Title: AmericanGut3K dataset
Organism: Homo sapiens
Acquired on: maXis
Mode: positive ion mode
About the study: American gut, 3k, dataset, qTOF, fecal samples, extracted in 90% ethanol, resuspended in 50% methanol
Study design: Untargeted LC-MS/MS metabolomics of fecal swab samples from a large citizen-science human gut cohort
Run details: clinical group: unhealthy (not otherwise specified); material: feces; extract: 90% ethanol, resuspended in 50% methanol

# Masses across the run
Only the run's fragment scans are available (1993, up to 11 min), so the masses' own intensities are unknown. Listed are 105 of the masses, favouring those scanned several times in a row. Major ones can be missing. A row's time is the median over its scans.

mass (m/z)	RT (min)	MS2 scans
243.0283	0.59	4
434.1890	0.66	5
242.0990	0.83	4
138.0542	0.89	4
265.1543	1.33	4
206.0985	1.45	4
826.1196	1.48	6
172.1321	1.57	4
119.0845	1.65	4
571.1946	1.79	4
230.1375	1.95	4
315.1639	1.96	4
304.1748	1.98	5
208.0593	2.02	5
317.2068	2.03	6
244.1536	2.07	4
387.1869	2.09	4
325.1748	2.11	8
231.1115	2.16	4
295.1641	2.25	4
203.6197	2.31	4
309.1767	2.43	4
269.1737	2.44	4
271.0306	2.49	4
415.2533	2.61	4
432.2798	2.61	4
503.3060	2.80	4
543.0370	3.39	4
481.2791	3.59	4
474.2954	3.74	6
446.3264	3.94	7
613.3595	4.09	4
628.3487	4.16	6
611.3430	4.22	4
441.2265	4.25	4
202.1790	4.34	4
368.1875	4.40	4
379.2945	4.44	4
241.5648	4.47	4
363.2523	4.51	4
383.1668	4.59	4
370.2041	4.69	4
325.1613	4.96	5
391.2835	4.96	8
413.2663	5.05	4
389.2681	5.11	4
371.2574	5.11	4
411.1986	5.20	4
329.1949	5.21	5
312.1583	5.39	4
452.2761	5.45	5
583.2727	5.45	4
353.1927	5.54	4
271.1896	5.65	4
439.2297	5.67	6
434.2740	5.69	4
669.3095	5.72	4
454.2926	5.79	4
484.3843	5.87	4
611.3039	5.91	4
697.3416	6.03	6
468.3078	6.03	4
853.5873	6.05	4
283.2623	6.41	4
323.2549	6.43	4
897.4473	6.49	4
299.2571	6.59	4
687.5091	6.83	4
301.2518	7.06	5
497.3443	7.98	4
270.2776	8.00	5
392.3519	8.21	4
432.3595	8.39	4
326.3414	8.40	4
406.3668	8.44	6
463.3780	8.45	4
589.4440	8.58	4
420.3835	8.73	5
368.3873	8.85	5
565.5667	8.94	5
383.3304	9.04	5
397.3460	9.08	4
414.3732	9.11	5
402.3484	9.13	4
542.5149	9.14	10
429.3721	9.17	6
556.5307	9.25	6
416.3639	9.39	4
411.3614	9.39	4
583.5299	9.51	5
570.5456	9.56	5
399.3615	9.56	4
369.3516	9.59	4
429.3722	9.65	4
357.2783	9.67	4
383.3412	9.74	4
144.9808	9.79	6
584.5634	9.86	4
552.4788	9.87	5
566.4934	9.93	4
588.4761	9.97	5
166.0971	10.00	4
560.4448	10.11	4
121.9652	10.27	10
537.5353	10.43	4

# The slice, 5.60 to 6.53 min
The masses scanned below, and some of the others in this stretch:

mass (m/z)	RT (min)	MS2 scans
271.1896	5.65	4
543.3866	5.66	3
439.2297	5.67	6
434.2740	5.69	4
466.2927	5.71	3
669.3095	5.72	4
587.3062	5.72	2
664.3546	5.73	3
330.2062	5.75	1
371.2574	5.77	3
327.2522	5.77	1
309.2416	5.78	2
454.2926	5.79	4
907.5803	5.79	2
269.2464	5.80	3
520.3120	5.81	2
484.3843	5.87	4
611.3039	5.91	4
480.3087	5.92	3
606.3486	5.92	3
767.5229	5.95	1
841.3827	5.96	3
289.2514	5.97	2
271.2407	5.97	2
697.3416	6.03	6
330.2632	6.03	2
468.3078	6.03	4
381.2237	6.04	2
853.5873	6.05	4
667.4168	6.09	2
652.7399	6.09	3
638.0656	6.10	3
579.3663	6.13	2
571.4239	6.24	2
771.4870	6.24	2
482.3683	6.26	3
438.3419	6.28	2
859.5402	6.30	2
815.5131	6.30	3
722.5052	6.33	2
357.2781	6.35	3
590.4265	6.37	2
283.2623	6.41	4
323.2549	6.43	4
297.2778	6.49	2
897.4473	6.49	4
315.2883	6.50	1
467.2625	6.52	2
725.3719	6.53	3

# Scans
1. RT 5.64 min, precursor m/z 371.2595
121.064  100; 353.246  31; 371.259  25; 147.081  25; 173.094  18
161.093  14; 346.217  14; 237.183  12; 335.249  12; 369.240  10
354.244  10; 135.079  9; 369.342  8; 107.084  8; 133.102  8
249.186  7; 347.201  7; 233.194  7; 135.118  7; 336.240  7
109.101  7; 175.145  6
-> Ion formula C24H35O3+; adduct and structure open. This scan alone may not settle the call.
Chance of each structure for C24H38O5 [M+H-2H2O]+: 7-Ketodeoxycholic acid, CC(CCC(=O)O)C1CCC2C3C(=O)CC4CC(O)CCC4(C)C3CC(O)C12C (12%) | other (88%)
Peak assignments: 371.259: C24H35O3+ precursor | 353.246: C24H33O2+ loss of H2O | 237.183: C15H25O2+ | 173.094: C12H13O+ | 147.081: C10H11O+ | 135.079: C9H11O+ | 121.064: C8H9O+ | 109.101: C8H13+ | 107.084: C8H11+

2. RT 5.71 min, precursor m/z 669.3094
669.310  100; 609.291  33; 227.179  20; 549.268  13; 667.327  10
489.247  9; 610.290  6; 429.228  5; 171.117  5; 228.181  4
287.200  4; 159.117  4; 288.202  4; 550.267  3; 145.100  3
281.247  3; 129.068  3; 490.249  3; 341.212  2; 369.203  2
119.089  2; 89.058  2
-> Ion formula probably C31H50NaO14+.
Peak assignments: 669.310: C31H50NaO14+ precursor | 609.291: C31H45O12+ | 549.268: C29H41O10+ | 429.228: C18H37O11+ | 369.203: C21H30NaO4+ | 287.200: C19H27O2+ | 281.247: C18H33O2+ | 227.179: C17H23+ | 145.100: C11H13+ | 129.068: C10H9+

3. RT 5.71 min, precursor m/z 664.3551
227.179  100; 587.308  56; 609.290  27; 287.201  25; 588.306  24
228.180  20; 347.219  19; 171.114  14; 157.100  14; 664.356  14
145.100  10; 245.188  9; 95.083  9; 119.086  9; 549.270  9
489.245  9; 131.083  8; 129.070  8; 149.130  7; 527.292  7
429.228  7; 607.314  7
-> Ion formula probably C31H54NO14+. Another ion of the same compound would help confirm this.
Peak assignments: 664.356: C31H54NO14+ precursor | 429.228: C18H37O11+ | 347.219: C21H31O4+ | 245.188: C17H25O+ | 227.179: C17H23+ | 157.100: C12H13+ | 149.130: C11H17+ | 145.100: C11H13+ | 129.070: C10H9+ | 119.086: C9H11+

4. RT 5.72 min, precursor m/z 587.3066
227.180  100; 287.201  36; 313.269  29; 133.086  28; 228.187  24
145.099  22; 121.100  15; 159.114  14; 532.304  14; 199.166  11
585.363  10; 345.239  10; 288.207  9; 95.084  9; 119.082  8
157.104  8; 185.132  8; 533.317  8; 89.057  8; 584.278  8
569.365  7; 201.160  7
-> Ion formula probably C29H47O12+. This scan alone may not settle the call.
Peak assignments: 345.239: C22H33O3+ | 228.187: C17H24+• | 227.180: C17H23+ | 185.132: C14H17+ | 145.099: C11H13+ | 133.086: C6H13O3+ | 121.100: C9H13+

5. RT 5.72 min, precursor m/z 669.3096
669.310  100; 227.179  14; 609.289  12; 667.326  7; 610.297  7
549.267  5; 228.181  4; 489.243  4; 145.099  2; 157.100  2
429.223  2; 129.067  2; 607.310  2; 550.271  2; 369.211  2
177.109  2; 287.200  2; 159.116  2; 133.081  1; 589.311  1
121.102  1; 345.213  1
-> Ion formula probably C31H50NaO14+.
Peak assignments: 669.310: C31H50NaO14+ precursor | 610.297: C31H46O12+• | 609.289: C31H45O12+ | 489.243: C25H38NaO8+ | 429.223: C23H34NaO6+ | 369.211: C16H33O9+ | 287.200: C19H27O2+ | 227.179: C17H23+ | 159.116: C12H15+ | 157.100: C12H13+

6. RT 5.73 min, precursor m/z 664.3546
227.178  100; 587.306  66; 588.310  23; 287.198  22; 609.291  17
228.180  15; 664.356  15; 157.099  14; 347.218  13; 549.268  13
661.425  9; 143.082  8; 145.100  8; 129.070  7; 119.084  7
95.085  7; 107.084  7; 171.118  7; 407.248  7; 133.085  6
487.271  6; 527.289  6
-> Ion formula probably C31H54NO14+. Another ion of the same compound would help confirm this.
Peak assignments: 664.356: C31H54NO14+ precursor | 609.291: C27H47NO14+• | 587.306: C29H47O12+ loss of C2H7NO2 | 549.268: C29H41O10+ | 487.271: C21H43O12+ | 347.218: C21H31O4+ | 287.198: C19H27O2+ | 227.178: C17H23+ | 157.099: C12H13+ | 145.100: C11H13+ | 133.085: C6H13O3+ | 129.070: C10H9+ | 119.084: C9H11+ | 107.084: C8H11+ | 95.085: C7H11+

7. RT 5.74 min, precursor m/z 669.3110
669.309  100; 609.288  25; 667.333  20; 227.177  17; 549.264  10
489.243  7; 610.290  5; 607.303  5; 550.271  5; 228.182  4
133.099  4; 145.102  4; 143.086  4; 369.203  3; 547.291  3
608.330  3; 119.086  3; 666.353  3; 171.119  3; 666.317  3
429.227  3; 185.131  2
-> Ion formula probably C31H50NaO14+.
Peak assignments: 669.309: C31H50NaO14+ precursor | 607.303: C30H48NaO11+ loss of CH2O3 | 547.291: C23H47O14+ | 489.243: C25H38NaO8+ | 429.227: C18H37O11+ | 369.203: C21H30NaO4+ | 185.131: C14H17+ | 143.086: C11H11+ | 119.086: C9H11+

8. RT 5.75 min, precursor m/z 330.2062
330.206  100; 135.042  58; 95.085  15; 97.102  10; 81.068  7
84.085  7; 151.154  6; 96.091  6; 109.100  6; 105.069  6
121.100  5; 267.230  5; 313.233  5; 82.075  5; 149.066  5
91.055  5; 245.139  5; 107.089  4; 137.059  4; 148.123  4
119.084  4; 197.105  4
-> Ion formula C20H28NO3+; adduct and structure open.
Peak assignments: 330.206: C20H28NO3+ precursor | 137.059: C8H9O2+ | 135.042: C8H7O2+ | 121.100: C9H13+ | 119.084: C9H11+ | 109.100: C8H13+ | 105.069: C8H9+ | 97.102: C7H13+ | 95.085: C7H11+ | 91.055: C7H7+

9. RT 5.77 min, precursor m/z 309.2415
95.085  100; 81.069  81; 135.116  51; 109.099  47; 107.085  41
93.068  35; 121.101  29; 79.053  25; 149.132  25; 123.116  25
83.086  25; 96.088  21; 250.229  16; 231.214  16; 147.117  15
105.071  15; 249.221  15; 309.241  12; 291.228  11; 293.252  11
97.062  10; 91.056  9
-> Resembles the [M+H-H2O]+ spectrum of Avocadene 1-acetate (C=CCCCCCCCCCCCC(O)CC(O)COC(C)=O, m/z 311.2581); the precursor differs by -H2. Ion formula C19H33O3+. The formula is firmer than the structure.
Peak assignments: 309.241: C19H33O3+ precursor | 249.221: C17H29O+ loss of C2H4O2 | 149.132: C11H17+ | 135.116: C10H15+ | 123.116: C9H15+ | 121.101: C9H13+ | 107.085: C8H11+ | 95.085: C7H11+ | 93.068: C7H9+ | 83.086: C6H11+ | 81.069: C6H9+ | 79.053: C6H7+

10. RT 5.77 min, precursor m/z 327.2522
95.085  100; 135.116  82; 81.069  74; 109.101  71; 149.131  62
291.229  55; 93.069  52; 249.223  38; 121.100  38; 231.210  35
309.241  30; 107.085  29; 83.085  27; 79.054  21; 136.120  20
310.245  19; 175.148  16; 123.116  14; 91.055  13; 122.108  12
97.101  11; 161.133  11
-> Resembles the [M+H]+ spectrum of Avocadene 2-acetate (C=CCCCCCCCCCCCC(O)CC(CO)OC(C)=O, m/z 329.2686); the precursor differs by -H2. Likely C19H34O4, observed as [M+H]+. Reads as two fewer hydrogens (one more ring or double bond). The scaffold is a hypothesis.
Peak assignments: 231.210: C17H27+ | 149.131: C11H17+ | 135.116: C10H15+ | 123.116: C9H15+ | 121.100: C9H13+ | 109.101: C8H13+ | 107.085: C8H11+ | 97.101: C7H13+ | 95.085: C7H11+ | 93.069: C7H9+ | 83.085: C6H11+ | 81.069: C6H9+ | 79.054: C6H7+

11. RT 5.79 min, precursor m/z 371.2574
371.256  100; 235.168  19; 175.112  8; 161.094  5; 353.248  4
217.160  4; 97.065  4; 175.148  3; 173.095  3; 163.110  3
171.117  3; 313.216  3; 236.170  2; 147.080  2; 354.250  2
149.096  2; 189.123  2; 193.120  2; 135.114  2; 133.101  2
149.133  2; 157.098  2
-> Likely 3-oxochola-4,6-dien-24-oate, CC(CCC(=O)O)C1CCC2C3C=CC4=CC(=O)CCC4(C)C3CCC12C (C24H34O3, [M+H]+). Likely class: Steroids and steroid derivatives.
Chance of each structure for C24H34O3 [M+H]+: 3-oxochola-4,6-dien-24-oate, CC(CCC(=O)O)C1CCC2C3C=CC4=CC(=O)CCC4(C)C3CCC12C (79%) | C=CCC1CC2=CC(=O)CCC2(C)C2CCC3(C)C(CC(=O)O)CCC3C12 (3%) | other (18%)
Peak assignments: 371.256: C24H35O3+ precursor | 313.216: C21H29O2+ loss of C3H6O | 235.168: C15H23O2+ | 193.120: C12H17O2+ | 175.148: C13H19+ | 173.095: C12H13O+ | 163.110: C11H15O+ | 161.094: C11H13O+ | 149.096: C10H13O+ | 147.080: C10H11O+ | 133.101: C10H13+ | 97.065: C6H9O+

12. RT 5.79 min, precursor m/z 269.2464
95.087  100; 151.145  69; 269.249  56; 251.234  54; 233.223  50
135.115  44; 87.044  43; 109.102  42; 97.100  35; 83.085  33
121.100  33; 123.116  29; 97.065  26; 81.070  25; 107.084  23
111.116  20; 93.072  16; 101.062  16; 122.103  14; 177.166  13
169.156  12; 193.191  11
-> Mass differences fit H2O to 251.234, 2 H2O to 233.223. Small ions: 123.116 C9H15+, 111.116 C8H15+, 97.100 C7H13+, 97.065 C6H9O+, 87.044 C4H7O2+, 83.085 C6H11+, 81.070 C6H9+.

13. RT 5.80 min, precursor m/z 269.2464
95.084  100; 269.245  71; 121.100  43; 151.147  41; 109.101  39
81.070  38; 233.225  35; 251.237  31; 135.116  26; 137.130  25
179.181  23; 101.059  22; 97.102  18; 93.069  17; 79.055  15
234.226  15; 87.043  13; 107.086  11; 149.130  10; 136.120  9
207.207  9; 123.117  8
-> Ion formula C17H33O2+; adduct and structure open.
Peak assignments: 269.245: C17H33O2+ precursor | 251.237: C17H31O+ loss of H2O | 233.225: C17H29+ loss of 2 H2O | 151.147: C11H19+ | 135.116: C10H15+ | 123.117: C9H15+ | 121.100: C9H13+ | 109.101: C8H13+ | 107.086: C8H11+ | 101.059: C5H9O2+ | 97.102: C7H13+ | 95.084: C7H11+ | 93.069: C7H9+ | 87.043: C4H7O2+ | 81.070: C6H9+

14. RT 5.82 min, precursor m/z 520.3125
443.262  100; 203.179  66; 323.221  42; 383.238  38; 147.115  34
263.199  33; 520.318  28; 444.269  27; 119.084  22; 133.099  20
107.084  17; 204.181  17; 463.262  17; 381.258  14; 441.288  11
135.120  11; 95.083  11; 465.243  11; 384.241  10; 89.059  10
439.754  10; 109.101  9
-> Ion formula C25H46NO10+; adduct and structure open. This scan alone may not settle the call.
Peak assignments: 444.269: C23H40O8+• | 443.262: C23H39O8+ loss of C2H7NO2 | 383.238: C21H35O6+ | 323.221: C19H31O4+ | 263.199: C17H27O2+ | 203.179: C15H23+ | 147.115: C11H15+ | 119.084: C9H11+ | 109.101: C8H13+ | 107.084: C8H11+ | 89.059: C4H9O2+

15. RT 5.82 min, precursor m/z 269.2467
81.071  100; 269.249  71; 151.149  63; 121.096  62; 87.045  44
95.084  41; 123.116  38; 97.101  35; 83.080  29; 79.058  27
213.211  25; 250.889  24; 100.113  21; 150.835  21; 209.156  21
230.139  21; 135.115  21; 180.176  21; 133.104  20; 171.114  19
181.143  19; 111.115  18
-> Ion formula probably C17H33O2+.

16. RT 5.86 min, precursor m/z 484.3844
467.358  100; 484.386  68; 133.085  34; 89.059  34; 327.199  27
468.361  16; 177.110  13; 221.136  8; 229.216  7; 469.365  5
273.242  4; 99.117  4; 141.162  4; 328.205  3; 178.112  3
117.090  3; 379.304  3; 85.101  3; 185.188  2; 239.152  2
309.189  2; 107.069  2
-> Candidate ion formulas, none certain: C23H55N3O5P+ 0.23. Mass differences fit NH3 to 467.358. Small ions: 89.059 C4H9O2+.

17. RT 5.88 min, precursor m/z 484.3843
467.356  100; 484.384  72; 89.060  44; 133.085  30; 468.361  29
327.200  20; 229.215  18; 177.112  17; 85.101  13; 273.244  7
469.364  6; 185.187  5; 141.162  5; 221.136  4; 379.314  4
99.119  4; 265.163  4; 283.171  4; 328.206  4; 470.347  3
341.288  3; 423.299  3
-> [M+NH4]+ of C24H50O8; a weak lead is CCCCCCCCCCOCCOCCOCCOCCOCCOCCOCCO or something close to it. Likely class: Organooxygen compounds.
Peak assignments: 484.384: C24H54NO8+ precursor | 467.356: C24H51O8+ loss of NH3 | 327.200: C14H31O8+ | 229.215: C14H29O2+ | 221.136: C10H21O5+ | 177.112: C8H17O4+ | 141.162: C10H21+ | 133.085: C6H13O3+ | 89.060: C4H9O2+ | 85.101: C6H13+

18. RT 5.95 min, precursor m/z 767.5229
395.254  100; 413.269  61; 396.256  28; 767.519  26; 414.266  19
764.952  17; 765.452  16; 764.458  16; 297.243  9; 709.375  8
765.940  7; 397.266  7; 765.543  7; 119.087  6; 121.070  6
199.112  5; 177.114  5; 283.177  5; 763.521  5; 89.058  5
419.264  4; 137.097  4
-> Ion formula probably C48H72NaO6+. This scan alone may not settle the call.
Peak assignments: 767.519: C48H72NaO6+ precursor | 413.269: C26H37O4+ | 397.266: C24H38NaO3+

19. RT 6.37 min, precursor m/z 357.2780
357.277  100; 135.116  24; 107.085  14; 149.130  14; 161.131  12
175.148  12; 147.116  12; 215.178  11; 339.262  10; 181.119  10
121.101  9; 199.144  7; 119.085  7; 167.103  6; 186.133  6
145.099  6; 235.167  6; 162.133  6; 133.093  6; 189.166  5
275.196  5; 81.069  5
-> Ion formula C24H37O2+; adduct and structure open.
Peak assignments: 357.277: C24H37O2+ precursor | 235.167: C15H23O2+ | 215.178: C16H23+ | 175.148: C13H19+ | 161.131: C12H17+ | 147.116: C11H15+ | 145.099: C11H13+ | 135.116: C10H15+ | 121.101: C9H13+ | 119.085: C9H11+ | 107.085: C8H11+ | 81.069: C6H9+

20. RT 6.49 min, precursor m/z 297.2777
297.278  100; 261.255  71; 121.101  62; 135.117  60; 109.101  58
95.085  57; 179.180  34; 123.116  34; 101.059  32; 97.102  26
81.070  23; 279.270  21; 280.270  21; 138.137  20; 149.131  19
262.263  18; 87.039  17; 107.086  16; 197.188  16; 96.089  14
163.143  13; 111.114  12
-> Ion formula C19H37O2+; adduct and structure open.
Peak assignments: 297.278: C19H37O2+ precursor | 261.255: C19H33+ loss of 2 H2O | 197.188: C13H25O+ | 149.131: C11H17+ | 135.117: C10H15+ | 123.116: C9H15+ | 121.101: C9H13+ | 109.101: C8H13+ | 107.086: C8H11+ | 101.059: C5H9O2+ | 95.085: C7H11+ | 81.070: C6H9+

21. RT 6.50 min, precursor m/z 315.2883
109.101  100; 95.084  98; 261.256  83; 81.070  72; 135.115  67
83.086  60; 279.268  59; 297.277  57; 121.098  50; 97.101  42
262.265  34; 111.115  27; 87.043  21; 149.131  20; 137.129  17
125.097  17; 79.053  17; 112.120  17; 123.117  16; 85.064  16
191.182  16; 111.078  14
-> Ion formula C19H39O3+; adduct and structure open.
Peak assignments: 297.277: C19H37O2+ loss of H2O | 279.268: C19H35O+ loss of 2 H2O | 261.256: C19H33+ loss of 3 H2O | 149.131: C11H17+ | 135.115: C10H15+ | 123.117: C9H15+ | 109.101: C8H13+ | 97.101: C7H13+ | 95.084: C7H11+ | 87.043: C4H7O2+ | 85.064: C5H9O+ | 83.086: C6H11+ | 81.070: C6H9+ | 79.053: C6H7+

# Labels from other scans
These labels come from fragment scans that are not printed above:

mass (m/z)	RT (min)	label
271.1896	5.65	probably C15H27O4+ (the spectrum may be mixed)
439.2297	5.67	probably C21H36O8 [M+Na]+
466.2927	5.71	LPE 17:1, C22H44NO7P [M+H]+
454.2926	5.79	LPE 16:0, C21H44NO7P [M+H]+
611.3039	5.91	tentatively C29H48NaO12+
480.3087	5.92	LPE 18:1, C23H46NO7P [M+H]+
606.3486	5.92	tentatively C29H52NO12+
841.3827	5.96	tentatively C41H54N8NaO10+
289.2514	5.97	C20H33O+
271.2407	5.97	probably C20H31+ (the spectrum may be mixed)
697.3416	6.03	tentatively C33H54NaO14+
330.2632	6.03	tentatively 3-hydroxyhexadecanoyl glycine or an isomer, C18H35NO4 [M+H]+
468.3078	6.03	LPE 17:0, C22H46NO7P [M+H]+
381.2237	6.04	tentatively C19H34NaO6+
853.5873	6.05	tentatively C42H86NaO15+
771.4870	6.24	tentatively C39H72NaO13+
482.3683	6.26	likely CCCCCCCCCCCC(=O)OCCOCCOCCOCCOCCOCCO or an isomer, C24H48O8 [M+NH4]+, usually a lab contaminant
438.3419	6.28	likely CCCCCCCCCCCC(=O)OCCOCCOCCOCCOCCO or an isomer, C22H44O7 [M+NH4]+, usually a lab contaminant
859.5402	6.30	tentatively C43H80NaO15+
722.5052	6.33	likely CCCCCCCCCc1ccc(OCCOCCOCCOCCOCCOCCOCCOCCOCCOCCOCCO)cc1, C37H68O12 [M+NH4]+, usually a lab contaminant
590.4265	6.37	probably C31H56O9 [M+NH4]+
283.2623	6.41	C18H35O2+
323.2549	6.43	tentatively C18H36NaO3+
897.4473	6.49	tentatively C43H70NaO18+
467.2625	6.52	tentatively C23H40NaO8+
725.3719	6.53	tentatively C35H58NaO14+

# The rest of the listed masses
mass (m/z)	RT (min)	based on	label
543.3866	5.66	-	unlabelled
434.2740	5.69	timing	probably [M+NH4]+ of the molecule that gives 439.2297 (C21H36O8)
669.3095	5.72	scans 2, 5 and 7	tentatively C31H50NaO14+
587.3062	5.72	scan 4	tentatively C29H47O12+
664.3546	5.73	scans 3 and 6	tentatively C31H54NO14+
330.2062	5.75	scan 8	C20H28NO3+
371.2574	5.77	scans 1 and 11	likely 3-oxochola-4,6-dien-24-oate, C24H34O3 [M+H]+
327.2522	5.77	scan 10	probably C19H34O4 [M+H]+
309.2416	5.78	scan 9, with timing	probably [M+H-H2O]+ of the molecule that gives 327.2522 (C19H34O4)
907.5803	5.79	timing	probably [2M+H]+ of the molecule that gives 454.2926 (LPE 16:0)
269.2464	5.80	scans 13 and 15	C17H33O2+
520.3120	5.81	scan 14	probably C25H46NO10+
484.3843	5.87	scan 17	tentatively CCCCCCCCCCOCCOCCOCCOCCOCCOCCOCCO or an isomer, C24H50O8 [M+NH4]+, usually a lab contaminant
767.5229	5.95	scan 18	tentatively C48H72NaO6+
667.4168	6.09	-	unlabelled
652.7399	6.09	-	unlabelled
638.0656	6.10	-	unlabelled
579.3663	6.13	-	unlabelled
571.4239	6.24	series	likely an ethoxylated polymer, in a series 44.026 Da apart in neutral mass
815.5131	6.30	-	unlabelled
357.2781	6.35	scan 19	C24H37O2+
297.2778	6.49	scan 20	C19H37O2+
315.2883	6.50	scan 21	C19H39O3+

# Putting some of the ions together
- At 5.67 min, 2 masses probably come from one molecule, C21H36O8: 439.2297 [M+Na]+ and 434.2740 [M+NH4]+.
- At 5.77 min, 2 masses probably come from one molecule, C19H34O4: 327.2522 [M+H]+ and 309.2416 [M+H-H2O]+.
- At 5.79 min, 2 masses probably come from one molecule, LPE 16:0 (C21H44NO7P): 454.2926 [M+H]+ and 907.5803 [2M+H]+.